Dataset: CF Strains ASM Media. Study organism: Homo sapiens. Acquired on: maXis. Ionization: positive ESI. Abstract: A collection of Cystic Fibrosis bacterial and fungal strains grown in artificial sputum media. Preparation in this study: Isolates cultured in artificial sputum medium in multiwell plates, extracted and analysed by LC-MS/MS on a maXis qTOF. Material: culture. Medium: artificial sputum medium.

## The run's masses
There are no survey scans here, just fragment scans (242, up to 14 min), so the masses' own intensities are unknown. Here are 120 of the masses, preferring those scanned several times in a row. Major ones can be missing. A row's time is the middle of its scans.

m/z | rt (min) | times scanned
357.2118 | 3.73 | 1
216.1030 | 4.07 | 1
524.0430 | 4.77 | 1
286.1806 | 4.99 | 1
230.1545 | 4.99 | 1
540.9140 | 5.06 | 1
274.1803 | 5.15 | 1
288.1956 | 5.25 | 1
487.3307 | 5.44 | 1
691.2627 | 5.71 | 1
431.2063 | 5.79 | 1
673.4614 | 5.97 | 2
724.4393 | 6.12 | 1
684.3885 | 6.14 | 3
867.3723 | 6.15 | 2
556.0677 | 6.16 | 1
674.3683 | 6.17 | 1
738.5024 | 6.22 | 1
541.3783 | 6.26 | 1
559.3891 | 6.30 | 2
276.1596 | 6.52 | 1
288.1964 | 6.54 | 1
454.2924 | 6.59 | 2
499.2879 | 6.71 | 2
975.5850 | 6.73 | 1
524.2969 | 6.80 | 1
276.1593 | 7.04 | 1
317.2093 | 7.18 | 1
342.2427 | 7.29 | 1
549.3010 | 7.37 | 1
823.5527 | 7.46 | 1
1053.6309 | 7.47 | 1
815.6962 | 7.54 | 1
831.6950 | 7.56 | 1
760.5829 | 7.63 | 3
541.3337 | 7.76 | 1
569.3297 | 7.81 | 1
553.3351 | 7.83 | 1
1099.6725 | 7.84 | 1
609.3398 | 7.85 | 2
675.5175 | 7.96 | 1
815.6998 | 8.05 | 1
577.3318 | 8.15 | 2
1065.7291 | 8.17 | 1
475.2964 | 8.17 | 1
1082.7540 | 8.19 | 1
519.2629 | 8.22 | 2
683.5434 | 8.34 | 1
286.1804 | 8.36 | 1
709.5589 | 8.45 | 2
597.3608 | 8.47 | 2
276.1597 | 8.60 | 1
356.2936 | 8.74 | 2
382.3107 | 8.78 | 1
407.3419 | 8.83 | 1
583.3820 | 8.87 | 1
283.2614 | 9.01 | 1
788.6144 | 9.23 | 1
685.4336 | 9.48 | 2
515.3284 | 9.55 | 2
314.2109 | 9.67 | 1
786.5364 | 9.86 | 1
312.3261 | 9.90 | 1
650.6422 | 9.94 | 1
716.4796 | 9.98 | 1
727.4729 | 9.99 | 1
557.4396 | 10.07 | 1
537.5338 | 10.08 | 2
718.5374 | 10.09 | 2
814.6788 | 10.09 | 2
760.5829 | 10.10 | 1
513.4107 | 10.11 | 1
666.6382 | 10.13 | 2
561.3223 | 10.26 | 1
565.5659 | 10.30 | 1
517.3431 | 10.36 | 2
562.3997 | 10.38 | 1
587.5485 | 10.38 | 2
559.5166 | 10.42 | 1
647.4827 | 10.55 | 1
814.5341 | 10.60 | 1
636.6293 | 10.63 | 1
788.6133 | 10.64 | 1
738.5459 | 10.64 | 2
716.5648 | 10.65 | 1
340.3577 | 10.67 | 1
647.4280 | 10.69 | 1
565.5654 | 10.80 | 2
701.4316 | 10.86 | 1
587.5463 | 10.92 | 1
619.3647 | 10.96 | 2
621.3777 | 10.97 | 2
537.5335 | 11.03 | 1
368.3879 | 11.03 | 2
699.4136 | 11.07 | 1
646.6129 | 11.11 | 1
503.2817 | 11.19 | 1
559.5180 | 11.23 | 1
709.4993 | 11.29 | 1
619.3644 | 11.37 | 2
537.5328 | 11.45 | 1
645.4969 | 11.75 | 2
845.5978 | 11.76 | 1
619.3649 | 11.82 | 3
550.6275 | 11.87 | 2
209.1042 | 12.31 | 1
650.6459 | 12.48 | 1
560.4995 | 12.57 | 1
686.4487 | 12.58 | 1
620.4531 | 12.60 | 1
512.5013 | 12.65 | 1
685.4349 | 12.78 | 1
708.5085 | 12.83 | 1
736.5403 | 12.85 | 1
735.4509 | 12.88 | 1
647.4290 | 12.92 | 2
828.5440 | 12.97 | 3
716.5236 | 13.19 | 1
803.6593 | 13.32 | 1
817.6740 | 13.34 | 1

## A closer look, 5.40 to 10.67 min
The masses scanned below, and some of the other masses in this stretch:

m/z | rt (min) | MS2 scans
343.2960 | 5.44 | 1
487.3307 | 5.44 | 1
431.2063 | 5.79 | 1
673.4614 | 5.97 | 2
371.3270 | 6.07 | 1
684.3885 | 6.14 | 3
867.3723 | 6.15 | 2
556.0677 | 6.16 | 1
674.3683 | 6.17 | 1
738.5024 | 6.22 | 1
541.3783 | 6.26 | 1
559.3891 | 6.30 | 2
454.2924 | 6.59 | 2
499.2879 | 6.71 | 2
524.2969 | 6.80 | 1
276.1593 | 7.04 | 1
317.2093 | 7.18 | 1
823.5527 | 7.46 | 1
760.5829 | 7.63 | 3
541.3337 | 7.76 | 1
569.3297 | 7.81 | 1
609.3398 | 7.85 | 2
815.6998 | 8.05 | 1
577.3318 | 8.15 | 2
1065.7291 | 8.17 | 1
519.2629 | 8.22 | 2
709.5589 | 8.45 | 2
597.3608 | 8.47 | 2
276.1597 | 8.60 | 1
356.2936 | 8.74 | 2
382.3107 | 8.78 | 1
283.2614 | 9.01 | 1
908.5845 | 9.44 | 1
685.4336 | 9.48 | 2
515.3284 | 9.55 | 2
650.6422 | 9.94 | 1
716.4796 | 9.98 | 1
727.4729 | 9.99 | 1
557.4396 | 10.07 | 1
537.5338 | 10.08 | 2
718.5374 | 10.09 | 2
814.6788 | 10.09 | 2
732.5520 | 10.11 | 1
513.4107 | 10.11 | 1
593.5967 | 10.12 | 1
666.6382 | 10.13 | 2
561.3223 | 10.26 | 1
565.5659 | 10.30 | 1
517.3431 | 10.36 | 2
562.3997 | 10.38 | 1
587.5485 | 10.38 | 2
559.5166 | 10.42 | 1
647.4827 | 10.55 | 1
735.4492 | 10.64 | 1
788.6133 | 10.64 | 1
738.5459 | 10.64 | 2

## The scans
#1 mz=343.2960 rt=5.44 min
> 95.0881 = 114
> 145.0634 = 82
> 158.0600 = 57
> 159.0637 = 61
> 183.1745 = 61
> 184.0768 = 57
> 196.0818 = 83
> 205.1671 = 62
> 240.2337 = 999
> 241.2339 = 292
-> Ion formula C19H39N2O3+; adduct and structure open. This scan alone may not settle the call.
Fragment ions: 183.1745 C12H23O+ | 240.2337 C15H30NO+

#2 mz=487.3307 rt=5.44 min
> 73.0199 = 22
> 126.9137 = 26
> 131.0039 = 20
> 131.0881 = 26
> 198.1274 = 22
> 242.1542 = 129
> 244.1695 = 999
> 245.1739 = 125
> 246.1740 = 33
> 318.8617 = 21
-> Ion formula C32H43N2O2+; adduct and structure open. This scan alone may not settle the call.
Fragment ions: 242.1542 C16H20NO+ | 244.1695 C16H22NO+

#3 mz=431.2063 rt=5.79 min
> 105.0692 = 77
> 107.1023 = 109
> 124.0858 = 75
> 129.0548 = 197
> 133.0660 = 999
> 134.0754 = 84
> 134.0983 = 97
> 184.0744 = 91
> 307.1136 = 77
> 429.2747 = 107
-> Best ion formula, uncertain: C24H31O7+.
Fragment ions: 105.0692 C8H9+ | 129.0548 C6H9O3+ | 133.0660 C9H9O+

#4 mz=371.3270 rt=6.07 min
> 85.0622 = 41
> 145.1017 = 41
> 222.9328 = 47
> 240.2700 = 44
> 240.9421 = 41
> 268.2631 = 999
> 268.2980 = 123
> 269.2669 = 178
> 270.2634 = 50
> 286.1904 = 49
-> Ion formula C21H43N2O3+; adduct and structure open. This scan alone may not settle the call.
Fragment ions: 145.1017 C11H13+ | 240.2700 C16H34N+ | 268.2631 C17H34NO+ | 268.2980 C18H38N+

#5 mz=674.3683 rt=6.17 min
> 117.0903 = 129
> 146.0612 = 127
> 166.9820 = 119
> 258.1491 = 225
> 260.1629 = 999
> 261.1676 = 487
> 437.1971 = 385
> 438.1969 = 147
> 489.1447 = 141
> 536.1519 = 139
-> Tentative formulas, best first: C32H56N3O10S+ 0.12. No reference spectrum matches.

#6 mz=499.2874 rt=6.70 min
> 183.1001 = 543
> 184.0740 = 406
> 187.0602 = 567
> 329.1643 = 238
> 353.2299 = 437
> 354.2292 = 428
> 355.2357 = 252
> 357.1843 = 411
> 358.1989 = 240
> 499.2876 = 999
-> Losses from the precursor: C6H10O4 to 353.2299. No confident formula. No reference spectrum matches.

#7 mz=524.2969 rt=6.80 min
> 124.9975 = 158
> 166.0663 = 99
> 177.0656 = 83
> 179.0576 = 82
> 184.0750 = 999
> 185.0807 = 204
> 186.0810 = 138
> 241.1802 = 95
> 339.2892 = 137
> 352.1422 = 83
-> A weak lead: PC 16:1;O, C24H46NO9P, [M+H]+.
Fragment ions: 166.0663 C12H8N+ | 241.1802 C14H25O3+ | 339.2892 C21H39O3+

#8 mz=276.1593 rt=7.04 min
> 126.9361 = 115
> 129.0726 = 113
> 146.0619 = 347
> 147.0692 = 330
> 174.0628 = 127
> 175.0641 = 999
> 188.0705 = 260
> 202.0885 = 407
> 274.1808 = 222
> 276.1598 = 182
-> Ion C16H22NO3+, likely [M+H]+ of C16H21NO3; structure open.

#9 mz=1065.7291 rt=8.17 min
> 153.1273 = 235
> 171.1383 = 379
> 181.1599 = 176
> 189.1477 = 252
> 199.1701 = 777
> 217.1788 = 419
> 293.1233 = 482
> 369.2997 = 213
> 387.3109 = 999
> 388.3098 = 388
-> Best ion formula, uncertain: C56H105O18+. This ion alone may not settle the call.
Fragment ions: 153.1273 C10H17O+ | 171.1383 C10H19O2+ | 181.1599 C12H21O+ | 189.1477 C10H21O3+ | 199.1701 C12H23O2+ | 217.1788 C12H25O3+ | 293.1233 C12H21O8+ | 369.2997 C22H41O4+ | 387.3109 C22H43O5+

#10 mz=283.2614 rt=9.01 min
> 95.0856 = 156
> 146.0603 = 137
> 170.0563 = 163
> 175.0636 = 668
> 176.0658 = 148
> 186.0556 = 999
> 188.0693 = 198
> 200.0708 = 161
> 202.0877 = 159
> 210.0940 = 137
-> Best ion formula, uncertain: C18H35O2+. This scan alone may not settle the call. Some main peaks are unassigned, so the spectrum may be mixed.

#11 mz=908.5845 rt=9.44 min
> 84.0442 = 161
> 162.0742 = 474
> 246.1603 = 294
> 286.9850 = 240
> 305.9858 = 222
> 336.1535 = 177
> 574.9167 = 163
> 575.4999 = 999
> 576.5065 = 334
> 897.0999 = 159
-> Low-mass fragments fit 84.0442 C4H6NO+. No confident formula. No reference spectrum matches.

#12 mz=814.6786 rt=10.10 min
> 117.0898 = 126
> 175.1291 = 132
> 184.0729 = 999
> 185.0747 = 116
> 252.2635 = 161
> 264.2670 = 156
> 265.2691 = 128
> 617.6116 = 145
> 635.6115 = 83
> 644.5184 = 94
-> Probably SM 41:3;O2, C46H89N2O6P, as [M+NH4]+.
Fragment ions: 264.2670 C18H34N+ | 644.5184 C35H71N3O5P+

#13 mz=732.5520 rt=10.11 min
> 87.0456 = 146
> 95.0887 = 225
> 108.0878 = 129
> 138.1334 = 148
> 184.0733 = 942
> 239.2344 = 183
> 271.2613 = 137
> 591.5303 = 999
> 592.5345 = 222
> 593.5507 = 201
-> Best ion formula, uncertain: C40H79NO8P+. Class: Glycerophospholipids.
Fragment ions: 184.0733 C5H15NO4P+ | 271.2613 C17H35O2+ | 593.5507 C38H73O4+

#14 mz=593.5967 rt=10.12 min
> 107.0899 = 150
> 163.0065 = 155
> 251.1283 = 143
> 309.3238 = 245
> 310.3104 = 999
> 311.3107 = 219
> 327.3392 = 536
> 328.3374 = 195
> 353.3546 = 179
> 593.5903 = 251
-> Best ion formula, uncertain: C38H77N2O2+.

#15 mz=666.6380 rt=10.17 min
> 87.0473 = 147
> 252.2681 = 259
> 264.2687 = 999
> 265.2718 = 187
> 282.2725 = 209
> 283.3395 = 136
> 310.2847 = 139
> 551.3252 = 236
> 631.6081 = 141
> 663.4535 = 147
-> A weak lead: Cer 42:1;O3, C42H83NO4, [M+H]+. Some main peaks are unassigned, so the spectrum may be mixed.

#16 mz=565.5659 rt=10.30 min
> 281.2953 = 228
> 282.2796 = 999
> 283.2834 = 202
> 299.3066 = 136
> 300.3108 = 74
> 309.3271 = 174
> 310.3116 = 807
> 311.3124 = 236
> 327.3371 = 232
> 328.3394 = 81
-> Likely N-[2-(hexadecanoylamino)ethyl]octadecanamide, CCCCCCCCCCCCCCCCCC(=O)NCCNC(=O)CCCCCCCCCCCCCCC or a close isomer (C36H72N2O2, [M+H]+).
Fragment ions: 281.2953 C18H37N2+ | 282.2796 C18H36NO+ | 299.3066 C18H39N2O+ | 309.3271 C20H41N2+ | 310.3116 C20H40NO+ | 327.3371 C20H43N2O+

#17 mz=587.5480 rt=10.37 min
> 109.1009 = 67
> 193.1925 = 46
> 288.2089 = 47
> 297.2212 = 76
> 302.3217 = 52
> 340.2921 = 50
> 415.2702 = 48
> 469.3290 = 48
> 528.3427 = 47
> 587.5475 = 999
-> Ion formula C36H72N2NaO2+; adduct and structure open. This ion alone may not settle the call.

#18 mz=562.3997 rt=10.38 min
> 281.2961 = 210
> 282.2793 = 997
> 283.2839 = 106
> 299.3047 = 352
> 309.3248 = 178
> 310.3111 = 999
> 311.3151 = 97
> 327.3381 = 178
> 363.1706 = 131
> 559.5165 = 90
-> Best ion formula, uncertain: C33H57NO4P+.
Fragment ions: 282.2793 C18H36NO+ | 310.3111 C20H40NO+ | 363.1706 C20H28O4P+
Chance of each structure for C33H53O4P [M+NH4]+: 0.12 bis(2,4-ditert-butylphenyl) pentyl phosphate, CCCCCOP(=O)(Oc1ccc(C(C)(C)C)cc1C(C)(C)C)Oc1ccc(C(C)(C)C)cc1C(C)(C)C | 0.88 other

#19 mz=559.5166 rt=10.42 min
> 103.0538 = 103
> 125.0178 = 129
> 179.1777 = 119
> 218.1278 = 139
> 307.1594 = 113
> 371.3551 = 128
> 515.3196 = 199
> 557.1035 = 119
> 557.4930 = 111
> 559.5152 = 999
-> Best ion formula, uncertain: C34H68N2NaO2+. This ion alone may not settle the call.

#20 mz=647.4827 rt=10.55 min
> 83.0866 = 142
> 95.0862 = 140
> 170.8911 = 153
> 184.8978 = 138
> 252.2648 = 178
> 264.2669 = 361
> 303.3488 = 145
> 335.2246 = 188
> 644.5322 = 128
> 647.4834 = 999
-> Low-mass fragments fit 95.0862 C7H11+, 83.0866 C6H11+. No confident formula. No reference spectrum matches.

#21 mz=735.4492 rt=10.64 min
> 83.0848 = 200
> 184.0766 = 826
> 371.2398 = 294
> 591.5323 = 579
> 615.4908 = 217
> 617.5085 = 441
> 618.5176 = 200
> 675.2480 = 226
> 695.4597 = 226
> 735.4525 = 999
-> Low-mass fragments fit 83.0848 C6H11+. No confident formula. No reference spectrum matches.

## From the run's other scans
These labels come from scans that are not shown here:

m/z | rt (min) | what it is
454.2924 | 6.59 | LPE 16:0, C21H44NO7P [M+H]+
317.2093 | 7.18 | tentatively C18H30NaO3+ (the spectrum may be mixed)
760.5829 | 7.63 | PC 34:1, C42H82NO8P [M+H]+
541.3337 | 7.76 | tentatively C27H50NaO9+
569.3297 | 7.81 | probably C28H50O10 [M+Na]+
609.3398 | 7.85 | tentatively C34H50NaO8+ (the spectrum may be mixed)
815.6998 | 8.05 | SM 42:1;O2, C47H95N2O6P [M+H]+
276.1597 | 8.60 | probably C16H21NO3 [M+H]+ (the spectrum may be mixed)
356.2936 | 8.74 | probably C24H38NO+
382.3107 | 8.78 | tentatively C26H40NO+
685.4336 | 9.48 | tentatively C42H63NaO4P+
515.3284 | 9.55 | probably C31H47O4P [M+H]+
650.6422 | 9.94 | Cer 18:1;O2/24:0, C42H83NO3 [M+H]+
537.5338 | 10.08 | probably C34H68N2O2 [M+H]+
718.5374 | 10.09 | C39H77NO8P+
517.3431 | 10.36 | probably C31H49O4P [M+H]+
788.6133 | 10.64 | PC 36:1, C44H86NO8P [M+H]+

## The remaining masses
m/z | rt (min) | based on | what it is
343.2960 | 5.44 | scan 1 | probably C19H39N2O3+
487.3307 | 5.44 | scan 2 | probably C32H43N2O2+
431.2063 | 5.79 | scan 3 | tentatively C24H31O7+
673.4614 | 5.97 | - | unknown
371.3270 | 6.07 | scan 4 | probably C21H43N2O3+
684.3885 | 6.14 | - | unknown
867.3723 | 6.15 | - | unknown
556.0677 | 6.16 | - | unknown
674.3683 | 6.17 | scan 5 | unknown
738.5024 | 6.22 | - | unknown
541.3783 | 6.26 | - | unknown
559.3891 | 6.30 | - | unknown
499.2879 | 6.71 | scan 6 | unknown
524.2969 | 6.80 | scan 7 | tentatively PC 16:1;O, C24H46NO9P [M+H]+
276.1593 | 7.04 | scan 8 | probably C16H21NO3 [M+H]+
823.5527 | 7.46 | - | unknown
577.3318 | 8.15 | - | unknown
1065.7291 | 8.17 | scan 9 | tentatively C56H105O18+
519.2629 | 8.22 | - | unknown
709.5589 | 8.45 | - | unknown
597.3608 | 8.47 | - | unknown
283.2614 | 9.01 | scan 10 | tentatively C18H35O2+ (the spectrum may be mixed)
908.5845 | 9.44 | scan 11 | unknown
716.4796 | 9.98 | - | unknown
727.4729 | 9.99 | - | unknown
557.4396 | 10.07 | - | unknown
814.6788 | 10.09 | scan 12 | likely SM 41:3;O2, C46H89N2O6P [M+NH4]+
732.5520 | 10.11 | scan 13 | tentatively C40H79NO8P+
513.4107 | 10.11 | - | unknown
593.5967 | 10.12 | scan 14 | tentatively C38H77N2O2+
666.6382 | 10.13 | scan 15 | tentatively Cer 42:1;O3, C42H83NO4 [M+H]+ (the spectrum may be mixed)
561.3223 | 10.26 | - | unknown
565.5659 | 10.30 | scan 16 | likely N-[2-(hexadecanoylamino)ethyl]octadecanamide or an isomer, C36H72N2O2 [M+H]+, usually a lab contaminant
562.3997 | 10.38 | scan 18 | tentatively C33H57NO4P+
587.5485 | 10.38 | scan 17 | probably C36H72N2NaO2+
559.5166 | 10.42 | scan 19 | tentatively C34H68N2NaO2+
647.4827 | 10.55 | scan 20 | unknown
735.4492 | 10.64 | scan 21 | unknown
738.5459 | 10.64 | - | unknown